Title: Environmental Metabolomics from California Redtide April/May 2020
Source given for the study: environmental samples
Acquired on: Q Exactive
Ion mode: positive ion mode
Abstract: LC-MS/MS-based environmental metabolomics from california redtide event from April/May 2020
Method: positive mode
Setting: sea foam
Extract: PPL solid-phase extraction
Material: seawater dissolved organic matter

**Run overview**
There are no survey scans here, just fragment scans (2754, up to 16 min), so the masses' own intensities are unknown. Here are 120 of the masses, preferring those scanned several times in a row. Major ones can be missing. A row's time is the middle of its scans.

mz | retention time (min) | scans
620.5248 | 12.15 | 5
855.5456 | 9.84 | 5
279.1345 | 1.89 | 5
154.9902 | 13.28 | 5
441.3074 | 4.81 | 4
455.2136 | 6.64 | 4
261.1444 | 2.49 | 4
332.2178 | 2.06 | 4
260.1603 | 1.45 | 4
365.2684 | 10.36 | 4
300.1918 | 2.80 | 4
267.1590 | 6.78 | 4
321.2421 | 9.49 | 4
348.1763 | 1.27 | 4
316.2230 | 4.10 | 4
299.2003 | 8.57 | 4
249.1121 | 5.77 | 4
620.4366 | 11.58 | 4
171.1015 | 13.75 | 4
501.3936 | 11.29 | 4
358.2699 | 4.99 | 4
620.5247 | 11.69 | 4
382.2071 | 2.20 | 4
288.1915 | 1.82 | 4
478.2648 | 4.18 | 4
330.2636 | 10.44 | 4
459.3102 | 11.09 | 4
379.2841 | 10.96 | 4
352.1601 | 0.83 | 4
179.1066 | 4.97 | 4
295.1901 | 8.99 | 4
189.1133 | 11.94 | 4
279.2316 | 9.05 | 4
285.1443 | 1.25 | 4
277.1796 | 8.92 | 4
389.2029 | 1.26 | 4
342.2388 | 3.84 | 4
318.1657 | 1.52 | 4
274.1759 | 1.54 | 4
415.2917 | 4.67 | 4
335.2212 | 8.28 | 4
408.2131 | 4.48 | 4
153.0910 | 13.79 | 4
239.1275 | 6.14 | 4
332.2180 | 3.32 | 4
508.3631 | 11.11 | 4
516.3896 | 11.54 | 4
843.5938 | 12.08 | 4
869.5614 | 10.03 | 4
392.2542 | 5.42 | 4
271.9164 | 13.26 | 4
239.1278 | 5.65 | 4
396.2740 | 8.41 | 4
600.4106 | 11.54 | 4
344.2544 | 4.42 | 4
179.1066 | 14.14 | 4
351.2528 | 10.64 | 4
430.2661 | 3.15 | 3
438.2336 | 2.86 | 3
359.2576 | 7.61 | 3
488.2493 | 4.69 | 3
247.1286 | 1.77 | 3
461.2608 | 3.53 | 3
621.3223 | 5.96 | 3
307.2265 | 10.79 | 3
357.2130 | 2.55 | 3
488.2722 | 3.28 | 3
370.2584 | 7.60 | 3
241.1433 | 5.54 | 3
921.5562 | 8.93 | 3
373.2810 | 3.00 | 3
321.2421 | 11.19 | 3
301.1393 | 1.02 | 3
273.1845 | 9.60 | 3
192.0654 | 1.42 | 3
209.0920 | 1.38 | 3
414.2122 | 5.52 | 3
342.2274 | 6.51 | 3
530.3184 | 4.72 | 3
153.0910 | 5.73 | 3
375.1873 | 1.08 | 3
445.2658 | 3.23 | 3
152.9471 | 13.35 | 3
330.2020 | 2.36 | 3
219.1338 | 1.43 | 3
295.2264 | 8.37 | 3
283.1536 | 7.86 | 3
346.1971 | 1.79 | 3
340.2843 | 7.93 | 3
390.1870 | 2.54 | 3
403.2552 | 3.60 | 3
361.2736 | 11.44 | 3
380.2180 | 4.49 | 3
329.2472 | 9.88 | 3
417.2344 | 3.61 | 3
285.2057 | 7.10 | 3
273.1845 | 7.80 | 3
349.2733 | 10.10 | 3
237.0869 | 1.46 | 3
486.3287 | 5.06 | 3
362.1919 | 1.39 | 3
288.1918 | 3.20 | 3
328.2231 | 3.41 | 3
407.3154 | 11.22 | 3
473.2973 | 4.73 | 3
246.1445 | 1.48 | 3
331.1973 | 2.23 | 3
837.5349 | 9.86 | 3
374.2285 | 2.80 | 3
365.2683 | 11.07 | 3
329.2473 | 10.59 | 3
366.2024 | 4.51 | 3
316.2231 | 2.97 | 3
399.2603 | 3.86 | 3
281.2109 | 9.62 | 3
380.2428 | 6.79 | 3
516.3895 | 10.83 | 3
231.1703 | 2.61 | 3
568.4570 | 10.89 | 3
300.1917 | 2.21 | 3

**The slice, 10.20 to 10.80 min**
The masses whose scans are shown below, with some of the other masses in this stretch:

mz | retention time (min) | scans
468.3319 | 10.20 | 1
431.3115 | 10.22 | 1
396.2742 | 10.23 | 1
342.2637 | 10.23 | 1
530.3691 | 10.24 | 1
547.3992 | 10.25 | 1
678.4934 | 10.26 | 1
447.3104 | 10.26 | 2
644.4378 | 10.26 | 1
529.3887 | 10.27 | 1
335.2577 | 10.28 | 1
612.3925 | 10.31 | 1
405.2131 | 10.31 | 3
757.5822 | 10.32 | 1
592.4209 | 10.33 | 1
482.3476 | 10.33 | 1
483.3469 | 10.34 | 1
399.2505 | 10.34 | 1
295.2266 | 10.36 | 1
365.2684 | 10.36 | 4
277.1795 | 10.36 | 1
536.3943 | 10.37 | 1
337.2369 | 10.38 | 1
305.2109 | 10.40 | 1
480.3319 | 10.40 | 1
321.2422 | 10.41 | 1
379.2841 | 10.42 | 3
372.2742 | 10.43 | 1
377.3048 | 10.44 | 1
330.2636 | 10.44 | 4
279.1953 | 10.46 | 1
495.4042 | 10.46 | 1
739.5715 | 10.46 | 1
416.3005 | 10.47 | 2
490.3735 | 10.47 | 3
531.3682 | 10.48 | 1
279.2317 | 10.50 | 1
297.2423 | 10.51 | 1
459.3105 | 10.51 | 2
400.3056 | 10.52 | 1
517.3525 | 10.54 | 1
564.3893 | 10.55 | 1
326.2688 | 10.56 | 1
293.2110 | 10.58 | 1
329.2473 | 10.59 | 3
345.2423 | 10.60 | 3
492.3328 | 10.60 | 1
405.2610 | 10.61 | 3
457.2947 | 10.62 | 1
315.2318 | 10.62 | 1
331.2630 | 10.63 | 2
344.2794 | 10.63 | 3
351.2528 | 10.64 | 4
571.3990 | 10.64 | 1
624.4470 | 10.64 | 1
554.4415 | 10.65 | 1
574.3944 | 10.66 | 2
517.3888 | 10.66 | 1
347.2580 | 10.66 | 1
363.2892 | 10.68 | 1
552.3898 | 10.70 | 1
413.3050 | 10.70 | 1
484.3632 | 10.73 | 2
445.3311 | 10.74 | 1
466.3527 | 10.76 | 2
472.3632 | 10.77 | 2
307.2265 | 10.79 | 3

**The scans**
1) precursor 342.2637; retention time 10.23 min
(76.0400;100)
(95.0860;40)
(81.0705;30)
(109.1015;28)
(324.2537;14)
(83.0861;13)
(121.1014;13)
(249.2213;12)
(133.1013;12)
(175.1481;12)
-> Ion formula C19H36NO4+; adduct and structure open. Class: Carboxylic acids and derivatives.
Assigned peaks: 76.0400 C2H6NO2+; 81.0705 C6H9+; 83.0861 C6H11+; 95.0860 C7H11+; 109.1015 C8H13+; 175.1481 C13H19+; 249.2213 C17H29O+ (loss of C2H7NO3); 324.2537 C19H34NO3+ (loss of H2O)

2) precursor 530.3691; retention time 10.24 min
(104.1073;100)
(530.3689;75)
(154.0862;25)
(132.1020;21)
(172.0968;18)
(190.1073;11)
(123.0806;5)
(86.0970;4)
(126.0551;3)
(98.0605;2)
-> Tentative formulas, best first: C28H52NO8+ 0.51. If C28H52NO8+: peaks explained: 190.1073 C8H16NO4+, 172.0968 C8H14NO3+, 154.0862 C8H12NO2+.

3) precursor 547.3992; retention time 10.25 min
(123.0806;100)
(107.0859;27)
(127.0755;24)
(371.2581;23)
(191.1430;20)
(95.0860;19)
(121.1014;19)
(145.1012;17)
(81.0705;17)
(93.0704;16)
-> Ion formula C33H55O6+; adduct and structure open.
Assigned peaks: 81.0705 C6H9+; 93.0704 C7H9+; 95.0860 C7H11+; 107.0859 C8H11+; 127.0755 C7H11O2+; 191.1430 C13H19O+; 371.2581 C24H35O3+

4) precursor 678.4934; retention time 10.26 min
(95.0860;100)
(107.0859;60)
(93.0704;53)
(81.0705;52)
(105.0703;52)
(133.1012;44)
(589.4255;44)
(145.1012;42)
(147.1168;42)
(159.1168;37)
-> Tentative composition C39H68NO8+.
Assigned peaks: 81.0705 C6H9+; 93.0704 C7H9+; 95.0860 C7H11+; 105.0703 C8H9+; 107.0859 C8H11+; 147.1168 C11H15+; 159.1168 C12H15+; 589.4255 C39H57O4+

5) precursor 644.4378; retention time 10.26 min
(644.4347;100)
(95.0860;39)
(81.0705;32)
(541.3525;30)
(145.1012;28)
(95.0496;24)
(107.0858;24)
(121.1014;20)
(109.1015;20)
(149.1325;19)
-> Low-mass fragments fit 149.1325 C11H17+, 109.1015 C8H13+, 107.0858 C8H11+, 95.0860 C7H11+, 95.0496 C6H7O+, 81.0705 C6H9+. Tentative formulas, best first: C34H62NO10+ 0.18.

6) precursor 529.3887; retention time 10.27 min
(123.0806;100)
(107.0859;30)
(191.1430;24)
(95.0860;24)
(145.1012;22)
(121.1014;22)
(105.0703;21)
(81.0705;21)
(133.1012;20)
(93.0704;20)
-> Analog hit: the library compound | CC(C(O)C=CC(C)(C)O)C1CCC2(C)C3C(=O)C=C4C(CCC(O)C4(C)C)C3(C)CCC12C | [M+H]+ | delta +56.0262 | +C3H4O. (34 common, 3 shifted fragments) Formula C33H52O5, [M+H]+. The scaffold is a hypothesis.
Assigned peaks: 81.0705 C6H9+; 93.0704 C7H9+; 95.0860 C7H11+; 105.0703 C8H9+; 107.0859 C8H11+; 191.1430 C13H19O+

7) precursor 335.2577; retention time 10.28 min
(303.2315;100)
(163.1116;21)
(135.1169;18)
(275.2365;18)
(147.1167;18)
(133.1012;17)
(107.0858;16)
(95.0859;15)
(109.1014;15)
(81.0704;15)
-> Ion C21H35O3+, likely [M+H]+ of C21H34O3; structure open.
Assigned peaks: 81.0704 C6H9+; 95.0859 C7H11+; 107.0858 C8H11+; 109.1014 C8H13+; 135.1169 C10H15+; 147.1167 C11H15+; 163.1116 C11H15O+; 275.2365 C19H31O+ (loss of C2H4O2); 303.2315 C20H31O2+ (loss of CH4O)

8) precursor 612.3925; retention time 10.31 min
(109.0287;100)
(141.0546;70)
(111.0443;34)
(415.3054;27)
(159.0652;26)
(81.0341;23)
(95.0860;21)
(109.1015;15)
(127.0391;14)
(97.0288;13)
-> Low-mass fragments fit 159.0652 C7H11O4+, 141.0546 C7H9O3+, 127.0391 C6H7O3+, 111.0443 C6H7O2+, 109.1015 C8H13+, 109.0287 C6H5O2+, 97.0288 C5H5O2+, 95.0860 C7H11+, 81.0341 C5H5O+. Tentative formulas, best first: C33H58NO7S+ 0.16.

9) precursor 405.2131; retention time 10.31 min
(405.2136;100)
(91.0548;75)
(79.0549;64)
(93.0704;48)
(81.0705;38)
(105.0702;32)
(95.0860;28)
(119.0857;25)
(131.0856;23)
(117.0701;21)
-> Low-mass fragments fit 119.0857 C9H11+, 117.0701 C9H9+, 105.0702 C8H9+, 95.0860 C7H11+, 93.0704 C7H9+, 91.0548 C7H7+, 81.0705 C6H9+. Commonly read as 91.0548 (benzyl or tropylium), though other structures fit.

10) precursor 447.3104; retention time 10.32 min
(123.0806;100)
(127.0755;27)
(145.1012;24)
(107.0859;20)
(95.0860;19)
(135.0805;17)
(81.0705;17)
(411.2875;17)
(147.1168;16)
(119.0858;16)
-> Ion formula C27H43O5+; adduct and structure open.
Assigned peaks: 81.0705 C6H9+; 95.0860 C7H11+; 107.0859 C8H11+; 119.0858 C9H11+; 127.0755 C7H11O2+; 135.0805 C9H11O+; 147.1168 C11H15+

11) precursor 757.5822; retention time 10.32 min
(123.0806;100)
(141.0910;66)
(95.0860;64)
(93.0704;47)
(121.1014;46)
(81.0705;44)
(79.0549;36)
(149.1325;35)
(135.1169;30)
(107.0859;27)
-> Tentative formulas, best first: C43H81O10+ 0.89. Top candidate: [M+H]+ of C43H80O10. If C43H81O10+: assigned ions: 149.1325 C11H17+, 141.0910 C8H13O2+, 135.1169 C10H15+, 107.0859 C8H11+, 95.0860 C7H11+, 93.0704 C7H9+, 81.0705 C6H9+, 79.0549 C6H7+.

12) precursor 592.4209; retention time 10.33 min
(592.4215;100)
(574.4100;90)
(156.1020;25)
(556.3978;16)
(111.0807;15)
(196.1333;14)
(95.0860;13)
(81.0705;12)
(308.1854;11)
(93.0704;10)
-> Tentative composition C34H58NO7+.
Assigned peaks: 81.0705 C6H9+; 93.0704 C7H9+; 95.0860 C7H11+; 111.0807 C7H11O+; 156.1020 C8H14NO2+; 196.1333 C11H18NO2+; 308.1854 C17H26NO4+; 574.4100 C34H56NO6+ (loss of H2O); 592.4215 precursor

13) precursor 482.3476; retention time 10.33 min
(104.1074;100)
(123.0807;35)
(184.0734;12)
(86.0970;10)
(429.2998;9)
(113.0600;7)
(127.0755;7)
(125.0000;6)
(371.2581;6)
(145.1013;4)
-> Tentative formulas, best first: C27H48NO6+ 0.89. If C27H48NO6+: assigned product ions: 429.2998 C27H41O4+, 371.2581 C24H35O3+, 127.0755 C7H11O2+, 113.0600 C6H9O2+, 104.1074 C5H14NO+, 86.0970 C5H12N+.

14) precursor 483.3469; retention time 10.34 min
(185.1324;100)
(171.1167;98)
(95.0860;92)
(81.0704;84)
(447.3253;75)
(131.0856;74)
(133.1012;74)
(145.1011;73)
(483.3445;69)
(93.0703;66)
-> Low-mass fragments fit 171.1167 C13H15+, 95.0860 C7H11+, 93.0703 C7H9+, 81.0704 C6H9+.

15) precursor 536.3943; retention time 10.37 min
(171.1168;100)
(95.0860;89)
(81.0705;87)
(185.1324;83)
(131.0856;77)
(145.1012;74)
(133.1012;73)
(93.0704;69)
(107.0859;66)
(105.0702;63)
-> Ion formula C31H54NO6+; adduct and structure open.
Assigned peaks: 81.0705 C6H9+; 93.0704 C7H9+; 95.0860 C7H11+; 105.0702 C8H9+; 107.0859 C8H11+; 171.1168 C13H15+; 185.1324 C14H17+

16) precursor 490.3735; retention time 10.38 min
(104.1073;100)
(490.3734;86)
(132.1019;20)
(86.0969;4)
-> [M+H]+ of C26H51NO7; probably LDGCC 16:0, CCCCCCCCCCCCCCCC(=O)OCC(O)COC(OCC[N+](C)(C)C)C(=O)[O-] or a near isomer.
Assigned peaks: 104.1073 C5H14NO+; 132.1019 C6H14NO2+; 490.3734 precursor

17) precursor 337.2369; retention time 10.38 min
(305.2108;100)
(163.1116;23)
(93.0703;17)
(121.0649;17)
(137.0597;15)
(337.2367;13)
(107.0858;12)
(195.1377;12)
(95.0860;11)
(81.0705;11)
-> Ion formula C20H33O4+; adduct and structure open.
Assigned peaks: 81.0705 C6H9+; 93.0703 C7H9+; 95.0860 C7H11+; 107.0858 C8H11+; 121.0649 C8H9O+; 137.0597 C8H9O2+; 163.1116 C11H15O+; 195.1377 C12H19O2+; 305.2108 C19H29O3+ (loss of CH4O); 337.2367 precursor

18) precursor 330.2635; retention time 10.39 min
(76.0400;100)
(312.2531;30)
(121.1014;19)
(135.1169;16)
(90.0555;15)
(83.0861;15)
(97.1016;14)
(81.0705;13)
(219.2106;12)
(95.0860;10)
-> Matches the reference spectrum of 3-hydroxyhexadecanoyl glycine. Formula C18H35NO4, ion [M+H]+, structure CCCCCCCCCCCCCC(O)CC(=O)NCC(=O)O. Chain, branch and double-bond positions are not determined.
Assigned peaks: 76.0400 C2H6NO2+; 81.0705 C6H9+; 83.0861 C6H11+; 95.0860 C7H11+; 97.1016 C7H13+; 135.1169 C10H15+; 219.2106 C16H27+; 312.2531 C18H34NO3+ (loss of H2O)

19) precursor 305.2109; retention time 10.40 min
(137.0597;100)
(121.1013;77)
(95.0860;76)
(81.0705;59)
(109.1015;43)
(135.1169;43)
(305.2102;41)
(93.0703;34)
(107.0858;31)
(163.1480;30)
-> Ion formula C19H29O3+; adduct and structure open. A better scan would help confirm this.
Assigned peaks: 81.0705 C6H9+; 93.0703 C7H9+; 95.0860 C7H11+; 107.0858 C8H11+; 109.1015 C8H13+; 135.1169 C10H15+; 137.0597 C8H9O2+; 163.1480 C12H19+; 305.2102 precursor

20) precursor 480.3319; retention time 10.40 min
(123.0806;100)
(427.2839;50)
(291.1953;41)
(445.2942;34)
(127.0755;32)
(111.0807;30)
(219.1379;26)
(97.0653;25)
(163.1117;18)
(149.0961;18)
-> Ion formula C27H46NO6+; adduct and structure open.
Assigned peaks: 97.0653 C6H9O+; 111.0807 C7H11O+; 127.0755 C7H11O2+; 149.0961 C10H13O+; 163.1117 C11H15O+; 219.1379 C14H19O2+; 291.1953 C18H27O3+; 427.2839 C27H39O4+ (loss of 2 H2O + NH3); 445.2942 C27H41O5+ (loss of H2O + NH3)

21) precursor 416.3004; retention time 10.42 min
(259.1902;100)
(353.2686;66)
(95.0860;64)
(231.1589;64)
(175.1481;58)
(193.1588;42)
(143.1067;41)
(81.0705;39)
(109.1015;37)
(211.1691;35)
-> Ion C22H42NO6+, likely [M+NH4]+ of C22H38O6; structure open.
Assigned peaks: 81.0705 C6H9+; 95.0860 C7H11+; 109.1015 C8H13+; 143.1067 C8H15O2+; 175.1481 C13H19+; 193.1588 C13H21O+; 211.1691 C13H23O2+; 231.1589 C12H23O4+; 259.1902 C14H27O4+; 353.2686 C21H37O4+ (loss of CH5NO2)

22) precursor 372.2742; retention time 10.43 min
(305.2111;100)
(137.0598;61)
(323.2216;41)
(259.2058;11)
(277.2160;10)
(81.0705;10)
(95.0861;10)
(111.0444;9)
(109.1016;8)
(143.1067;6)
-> Ion C20H38NO5+, likely [M+NH4]+ of C20H34O5; structure open.
Assigned peaks: 81.0705 C6H9+; 95.0861 C7H11+; 109.1016 C8H13+; 111.0444 C6H7O2+; 137.0598 C8H9O2+; 143.1067 C8H15O2+; 259.2058 C18H27O+; 277.2160 C18H29O2+; 305.2111 C19H29O3+; 323.2216 C19H31O4+
Possible structures for C20H34O5 [M+NH4]+ (probability): COC(=O)CCCCCCCCCCCCC1(O)OC(=O)C(C)=C1C 8%; COC1(CCCCCCCCCCCCC(=O)O)OC(=O)C(C)=C1C (in silico) 7%; not listed 85%

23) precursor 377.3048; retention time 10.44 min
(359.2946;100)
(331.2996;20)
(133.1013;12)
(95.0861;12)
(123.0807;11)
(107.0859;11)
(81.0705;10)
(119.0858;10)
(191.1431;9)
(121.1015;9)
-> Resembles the [M+H-2H2O]+ spectrum of FA 18:2;O3 (m/z 293.2111); the precursor differs by +C6H12. 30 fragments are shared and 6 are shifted. Ion formula C24H41O3+. Probably C6H12 more (longer chain); the site is not known. The scaffold is a hypothesis.
Assigned peaks: 81.0705 C6H9+; 95.0861 C7H11+; 107.0859 C8H11+; 119.0858 C9H11+; 191.1431 C13H19O+; 331.2996 C23H39O+ (loss of CH2O2); 359.2946 C24H39O2+ (loss of H2O)

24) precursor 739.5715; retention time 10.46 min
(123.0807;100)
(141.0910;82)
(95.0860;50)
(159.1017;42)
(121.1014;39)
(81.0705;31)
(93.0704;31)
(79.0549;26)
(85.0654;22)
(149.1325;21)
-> Tentative formulas, best first: C43H79O9+ 0.88. Top candidate: [M+H]+ of C43H78O9. If C43H79O9+: assigned ions: 159.1017 C8H15O3+, 149.1325 C11H17+, 141.0910 C8H13O2+, 95.0860 C7H11+, 93.0704 C7H9+, 85.0654 C5H9O+, 81.0705 C6H9+, 79.0549 C6H7+.

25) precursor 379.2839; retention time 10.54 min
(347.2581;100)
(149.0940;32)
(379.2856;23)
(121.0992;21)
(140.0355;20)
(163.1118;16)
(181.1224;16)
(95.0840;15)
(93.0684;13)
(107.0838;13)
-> Ion formula C23H39O4+; adduct and structure open. A better scan would help confirm this.

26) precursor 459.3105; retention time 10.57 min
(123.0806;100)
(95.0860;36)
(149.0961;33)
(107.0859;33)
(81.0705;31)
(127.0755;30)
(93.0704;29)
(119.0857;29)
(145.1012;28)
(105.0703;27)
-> Ion formula C28H43O5+; adduct and structure open.
Assigned peaks: 81.0705 C6H9+; 93.0704 C7H9+; 95.0860 C7H11+; 105.0703 C8H9+; 107.0859 C8H11+; 119.0857 C9H11+; 127.0755 C7H11O2+; 149.0961 C10H13O+

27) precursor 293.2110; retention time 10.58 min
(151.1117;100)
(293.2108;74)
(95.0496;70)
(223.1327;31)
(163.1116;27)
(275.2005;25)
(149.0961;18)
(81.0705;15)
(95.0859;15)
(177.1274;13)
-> Ion formula C18H29O3+; adduct and structure open.
Assigned peaks: 81.0705 C6H9+; 95.0496 C6H7O+; 95.0859 C7H11+; 149.0961 C10H13O+; 151.1117 C10H15O+; 163.1116 C11H15O+; 177.1274 C12H17O+; 223.1327 C13H19O3+ (loss of C5H10); 275.2005 C18H27O2+ (loss of H2O); 293.2108 precursor

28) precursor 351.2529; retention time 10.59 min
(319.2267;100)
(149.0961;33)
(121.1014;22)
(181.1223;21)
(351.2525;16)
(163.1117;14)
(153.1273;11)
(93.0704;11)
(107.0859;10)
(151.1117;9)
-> Ion C21H35O4+, likely [M+H]+ of C21H34O4; structure open.
Assigned peaks: 93.0704 C7H9+; 107.0859 C8H11+; 149.0961 C10H13O+; 151.1117 C10H15O+; 153.1273 C10H17O+; 163.1117 C11H15O+; 181.1223 C11H17O2+; 319.2267 C20H31O3+ (loss of CH4O); 351.2525 precursor

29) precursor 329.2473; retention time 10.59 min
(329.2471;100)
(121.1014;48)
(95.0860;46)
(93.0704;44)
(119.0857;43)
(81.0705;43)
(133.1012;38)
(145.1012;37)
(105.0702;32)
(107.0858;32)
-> Ion formula C22H33O2+; adduct and structure open.
Assigned peaks: 81.0705 C6H9+; 93.0704 C7H9+; 95.0860 C7H11+; 105.0702 C8H9+; 107.0858 C8H11+; 119.0857 C9H11+; 329.2471 precursor

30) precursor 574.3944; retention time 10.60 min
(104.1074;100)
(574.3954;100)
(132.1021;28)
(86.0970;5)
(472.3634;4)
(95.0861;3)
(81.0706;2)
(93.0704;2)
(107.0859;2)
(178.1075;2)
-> Low-mass fragments fit 132.1021 C6H14NO2+, 104.1074 C5H14NO+, 86.0970 C5H12N+. Commonly read as 104.1074 (choline), though other structures fit. Tentative formulas, best first: C30H56NO9+ 0.76.

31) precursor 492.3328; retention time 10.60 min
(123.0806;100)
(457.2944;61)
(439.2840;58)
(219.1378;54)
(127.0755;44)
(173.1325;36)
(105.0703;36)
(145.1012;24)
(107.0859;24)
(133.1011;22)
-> Low-mass fragments fit 173.1325 C13H17+, 127.0755 C7H11O2+, 107.0859 C8H11+, 105.0703 C8H9+. Tentative formulas, best first: C28H46NO6+ 0.37.

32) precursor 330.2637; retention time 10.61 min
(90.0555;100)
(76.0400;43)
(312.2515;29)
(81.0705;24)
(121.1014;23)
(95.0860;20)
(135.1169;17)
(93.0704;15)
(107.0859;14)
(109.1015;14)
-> Ion C18H36NO4+, likely [M+H]+ of C18H35NO4; structure open.
Assigned peaks: 76.0400 C2H6NO2+; 81.0705 C6H9+; 90.0555 C3H8NO2+; 93.0704 C7H9+; 95.0860 C7H11+; 107.0859 C8H11+; 109.1015 C8H13+; 135.1169 C10H15+

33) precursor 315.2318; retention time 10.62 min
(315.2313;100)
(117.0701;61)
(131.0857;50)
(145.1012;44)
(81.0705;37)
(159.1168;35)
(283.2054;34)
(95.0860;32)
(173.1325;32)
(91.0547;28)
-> Tentatively the lipid FA 20:5;O methyl ester (C21H32O3, [M+H-H2O]+).
Assigned peaks: 81.0705 C6H9+; 91.0547 C7H7+; 95.0860 C7H11+; 117.0701 C9H9+; 159.1168 C12H15+; 173.1325 C13H17+; 283.2054 C20H27O+ (loss of CH4O); 315.2313 precursor

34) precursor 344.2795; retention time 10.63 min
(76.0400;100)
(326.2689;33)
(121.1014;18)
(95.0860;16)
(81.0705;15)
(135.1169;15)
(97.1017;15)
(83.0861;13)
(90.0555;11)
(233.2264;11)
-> Ion formula C19H38NO4+; adduct and structure open.
Assigned peaks: 76.0400 C2H6NO2+; 81.0705 C6H9+; 83.0861 C6H11+; 90.0555 C3H8NO2+; 95.0860 C7H11+; 97.1017 C7H13+; 135.1169 C10H15+; 233.2264 C17H29+; 326.2689 C19H36NO3+ (loss of H2O)

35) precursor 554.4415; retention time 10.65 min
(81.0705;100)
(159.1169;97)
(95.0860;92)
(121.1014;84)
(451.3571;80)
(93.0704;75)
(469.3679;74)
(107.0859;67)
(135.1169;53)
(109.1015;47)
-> Tentative composition C32H60NO6+. The call may need more than this one scan.
Assigned peaks: 81.0705 C6H9+; 93.0704 C7H9+; 95.0860 C7H11+; 107.0859 C8H11+; 109.1015 C8H13+; 135.1169 C10H15+; 159.1169 C12H15+; 451.3571 C31H47O2+; 469.3679 C31H49O3+

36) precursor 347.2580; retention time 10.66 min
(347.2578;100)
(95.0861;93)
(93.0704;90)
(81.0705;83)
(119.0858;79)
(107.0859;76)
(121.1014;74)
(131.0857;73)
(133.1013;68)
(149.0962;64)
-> Ion formula C22H35O3+; adduct and structure open.
Assigned peaks: 81.0705 C6H9+; 93.0704 C7H9+; 95.0861 C7H11+; 107.0859 C8H11+; 119.0858 C9H11+; 149.0962 C10H13O+; 347.2578 precursor

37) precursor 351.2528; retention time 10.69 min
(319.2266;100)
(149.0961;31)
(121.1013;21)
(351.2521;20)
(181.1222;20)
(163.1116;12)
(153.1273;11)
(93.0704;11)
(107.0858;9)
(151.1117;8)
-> Ion C21H35O4+, likely [M+H]+ of C21H34O4; structure open.
Assigned peaks: 93.0704 C7H9+; 107.0858 C8H11+; 149.0961 C10H13O+; 151.1117 C10H15O+; 153.1273 C10H17O+; 163.1116 C11H15O+; 181.1222 C11H17O2+; 319.2266 C20H31O3+ (loss of CH4O); 351.2521 precursor

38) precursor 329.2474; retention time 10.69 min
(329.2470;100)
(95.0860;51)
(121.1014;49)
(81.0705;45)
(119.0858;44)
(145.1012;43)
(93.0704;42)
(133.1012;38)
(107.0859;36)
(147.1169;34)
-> Ion formula C22H33O2+; adduct and structure open.
Assigned peaks: 81.0705 C6H9+; 93.0704 C7H9+; 95.0860 C7H11+; 107.0859 C8H11+; 119.0858 C9H11+; 147.1169 C11H15+; 329.2470 precursor

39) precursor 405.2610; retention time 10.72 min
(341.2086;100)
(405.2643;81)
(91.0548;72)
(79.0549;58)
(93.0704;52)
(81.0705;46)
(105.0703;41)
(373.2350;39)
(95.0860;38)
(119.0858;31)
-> Mass differences fit CH4O to 373.2350. Low-mass fragments fit 119.0858 C9H11+, 105.0703 C8H9+, 95.0860 C7H11+, 93.0704 C7H9+, 91.0548 C7H7+, 81.0705 C6H9+. Commonly read as 91.0548 (benzyl or tropylium), though other structures fit.

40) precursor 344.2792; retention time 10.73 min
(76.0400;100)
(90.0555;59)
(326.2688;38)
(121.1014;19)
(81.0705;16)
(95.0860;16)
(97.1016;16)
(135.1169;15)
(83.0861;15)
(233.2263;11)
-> Ion formula C19H38NO4+; adduct and structure open. Class: Carboxylic acids and derivatives.
Assigned peaks: 76.0400 C2H6NO2+; 81.0705 C6H9+; 83.0861 C6H11+; 90.0555 C3H8NO2+; 95.0860 C7H11+; 97.1016 C7H13+; 135.1169 C10H15+; 233.2263 C17H29+; 326.2688 C19H36NO3+ (loss of H2O)

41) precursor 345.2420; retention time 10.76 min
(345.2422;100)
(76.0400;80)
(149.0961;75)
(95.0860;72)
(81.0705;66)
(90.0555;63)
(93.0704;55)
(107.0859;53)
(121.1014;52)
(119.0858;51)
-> Ion formula C22H33O3+; adduct and structure open.
Assigned peaks: 81.0705 C6H9+; 93.0704 C7H9+; 95.0860 C7H11+; 107.0859 C8H11+; 119.0858 C9H11+; 149.0961 C10H13O+; 345.2422 precursor

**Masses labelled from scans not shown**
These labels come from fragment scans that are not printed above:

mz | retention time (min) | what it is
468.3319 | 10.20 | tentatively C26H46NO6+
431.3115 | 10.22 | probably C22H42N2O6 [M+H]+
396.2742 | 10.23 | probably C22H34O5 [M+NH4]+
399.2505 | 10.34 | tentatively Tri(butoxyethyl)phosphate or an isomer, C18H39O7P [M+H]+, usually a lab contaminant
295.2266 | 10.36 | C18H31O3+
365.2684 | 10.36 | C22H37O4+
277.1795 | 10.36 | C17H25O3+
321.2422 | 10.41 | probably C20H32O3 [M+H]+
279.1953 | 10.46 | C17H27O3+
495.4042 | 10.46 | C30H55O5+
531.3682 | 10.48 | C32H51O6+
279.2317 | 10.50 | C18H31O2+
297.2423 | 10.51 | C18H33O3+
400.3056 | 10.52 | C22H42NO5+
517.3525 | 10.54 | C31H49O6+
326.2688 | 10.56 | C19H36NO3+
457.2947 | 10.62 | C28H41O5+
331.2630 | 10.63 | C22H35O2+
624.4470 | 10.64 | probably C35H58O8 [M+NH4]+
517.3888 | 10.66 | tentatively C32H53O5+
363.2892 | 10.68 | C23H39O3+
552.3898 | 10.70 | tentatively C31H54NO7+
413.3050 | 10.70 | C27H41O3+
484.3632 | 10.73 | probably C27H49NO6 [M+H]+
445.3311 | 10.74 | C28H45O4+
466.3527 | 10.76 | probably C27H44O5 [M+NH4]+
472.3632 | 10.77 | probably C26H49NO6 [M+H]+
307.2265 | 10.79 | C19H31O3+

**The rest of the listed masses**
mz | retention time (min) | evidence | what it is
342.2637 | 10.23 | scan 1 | C19H36NO4+
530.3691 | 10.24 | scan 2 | unlabelled
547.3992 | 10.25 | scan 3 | C33H55O6+
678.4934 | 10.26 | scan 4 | tentatively C39H68NO8+
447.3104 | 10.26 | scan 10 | C27H43O5+
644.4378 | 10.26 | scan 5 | unlabelled
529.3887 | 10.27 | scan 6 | probably C33H52O5 [M+H]+
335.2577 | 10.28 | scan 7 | probably C21H34O3 [M+H]+
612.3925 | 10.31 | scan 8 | unlabelled
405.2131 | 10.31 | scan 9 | unlabelled
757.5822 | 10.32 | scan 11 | unlabelled
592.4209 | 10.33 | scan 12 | tentatively C34H58NO7+
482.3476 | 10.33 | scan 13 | unlabelled
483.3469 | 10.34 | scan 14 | unlabelled
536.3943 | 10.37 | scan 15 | C31H54NO6+
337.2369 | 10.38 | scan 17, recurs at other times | C20H33O4+ (perhaps background, or a peak's tail)
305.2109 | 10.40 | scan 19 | probably C19H29O3+
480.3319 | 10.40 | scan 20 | C27H46NO6+
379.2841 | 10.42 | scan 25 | probably C23H39O4+
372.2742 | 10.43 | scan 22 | probably C20H34O5 [M+NH4]+
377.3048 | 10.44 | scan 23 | C24H41O3+
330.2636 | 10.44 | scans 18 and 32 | putatively 3-hydroxyhexadecanoyl glycine or an isomer, C18H35NO4 [M+H]+
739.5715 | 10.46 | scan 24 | unlabelled
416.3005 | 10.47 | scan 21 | probably C22H38O6 [M+NH4]+
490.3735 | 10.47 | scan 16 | likely LDGCC 16:0 or an isomer, C26H51NO7 [M+H]+
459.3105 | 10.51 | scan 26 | C28H43O5+
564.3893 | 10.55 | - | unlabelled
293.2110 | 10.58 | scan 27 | C18H29O3+
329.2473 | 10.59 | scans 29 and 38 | C22H33O2+
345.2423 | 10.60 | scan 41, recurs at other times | C22H33O3+ (perhaps background, or a peak's tail)
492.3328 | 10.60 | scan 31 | unlabelled
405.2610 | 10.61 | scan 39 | unlabelled
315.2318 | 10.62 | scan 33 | tentatively FA 20:5;O methyl ester, C21H32O3 [M+H-H2O]+
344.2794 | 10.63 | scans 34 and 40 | C19H38NO4+
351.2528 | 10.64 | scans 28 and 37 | probably C21H34O4 [M+H]+
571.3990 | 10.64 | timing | probably [M+H-2H2O]+ of the molecule that gives 624.4470 (C35H58O8)
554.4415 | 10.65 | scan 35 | tentatively C32H60NO6+
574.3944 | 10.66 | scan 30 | unlabelled
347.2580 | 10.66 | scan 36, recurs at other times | C22H35O3+ (perhaps background, or a peak's tail)

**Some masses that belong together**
- At 10.64 min, 2 masses probably come from one molecule, C35H58O8: 624.4470 [M+NH4]+ and 571.3990 [M+H-2H2O]+.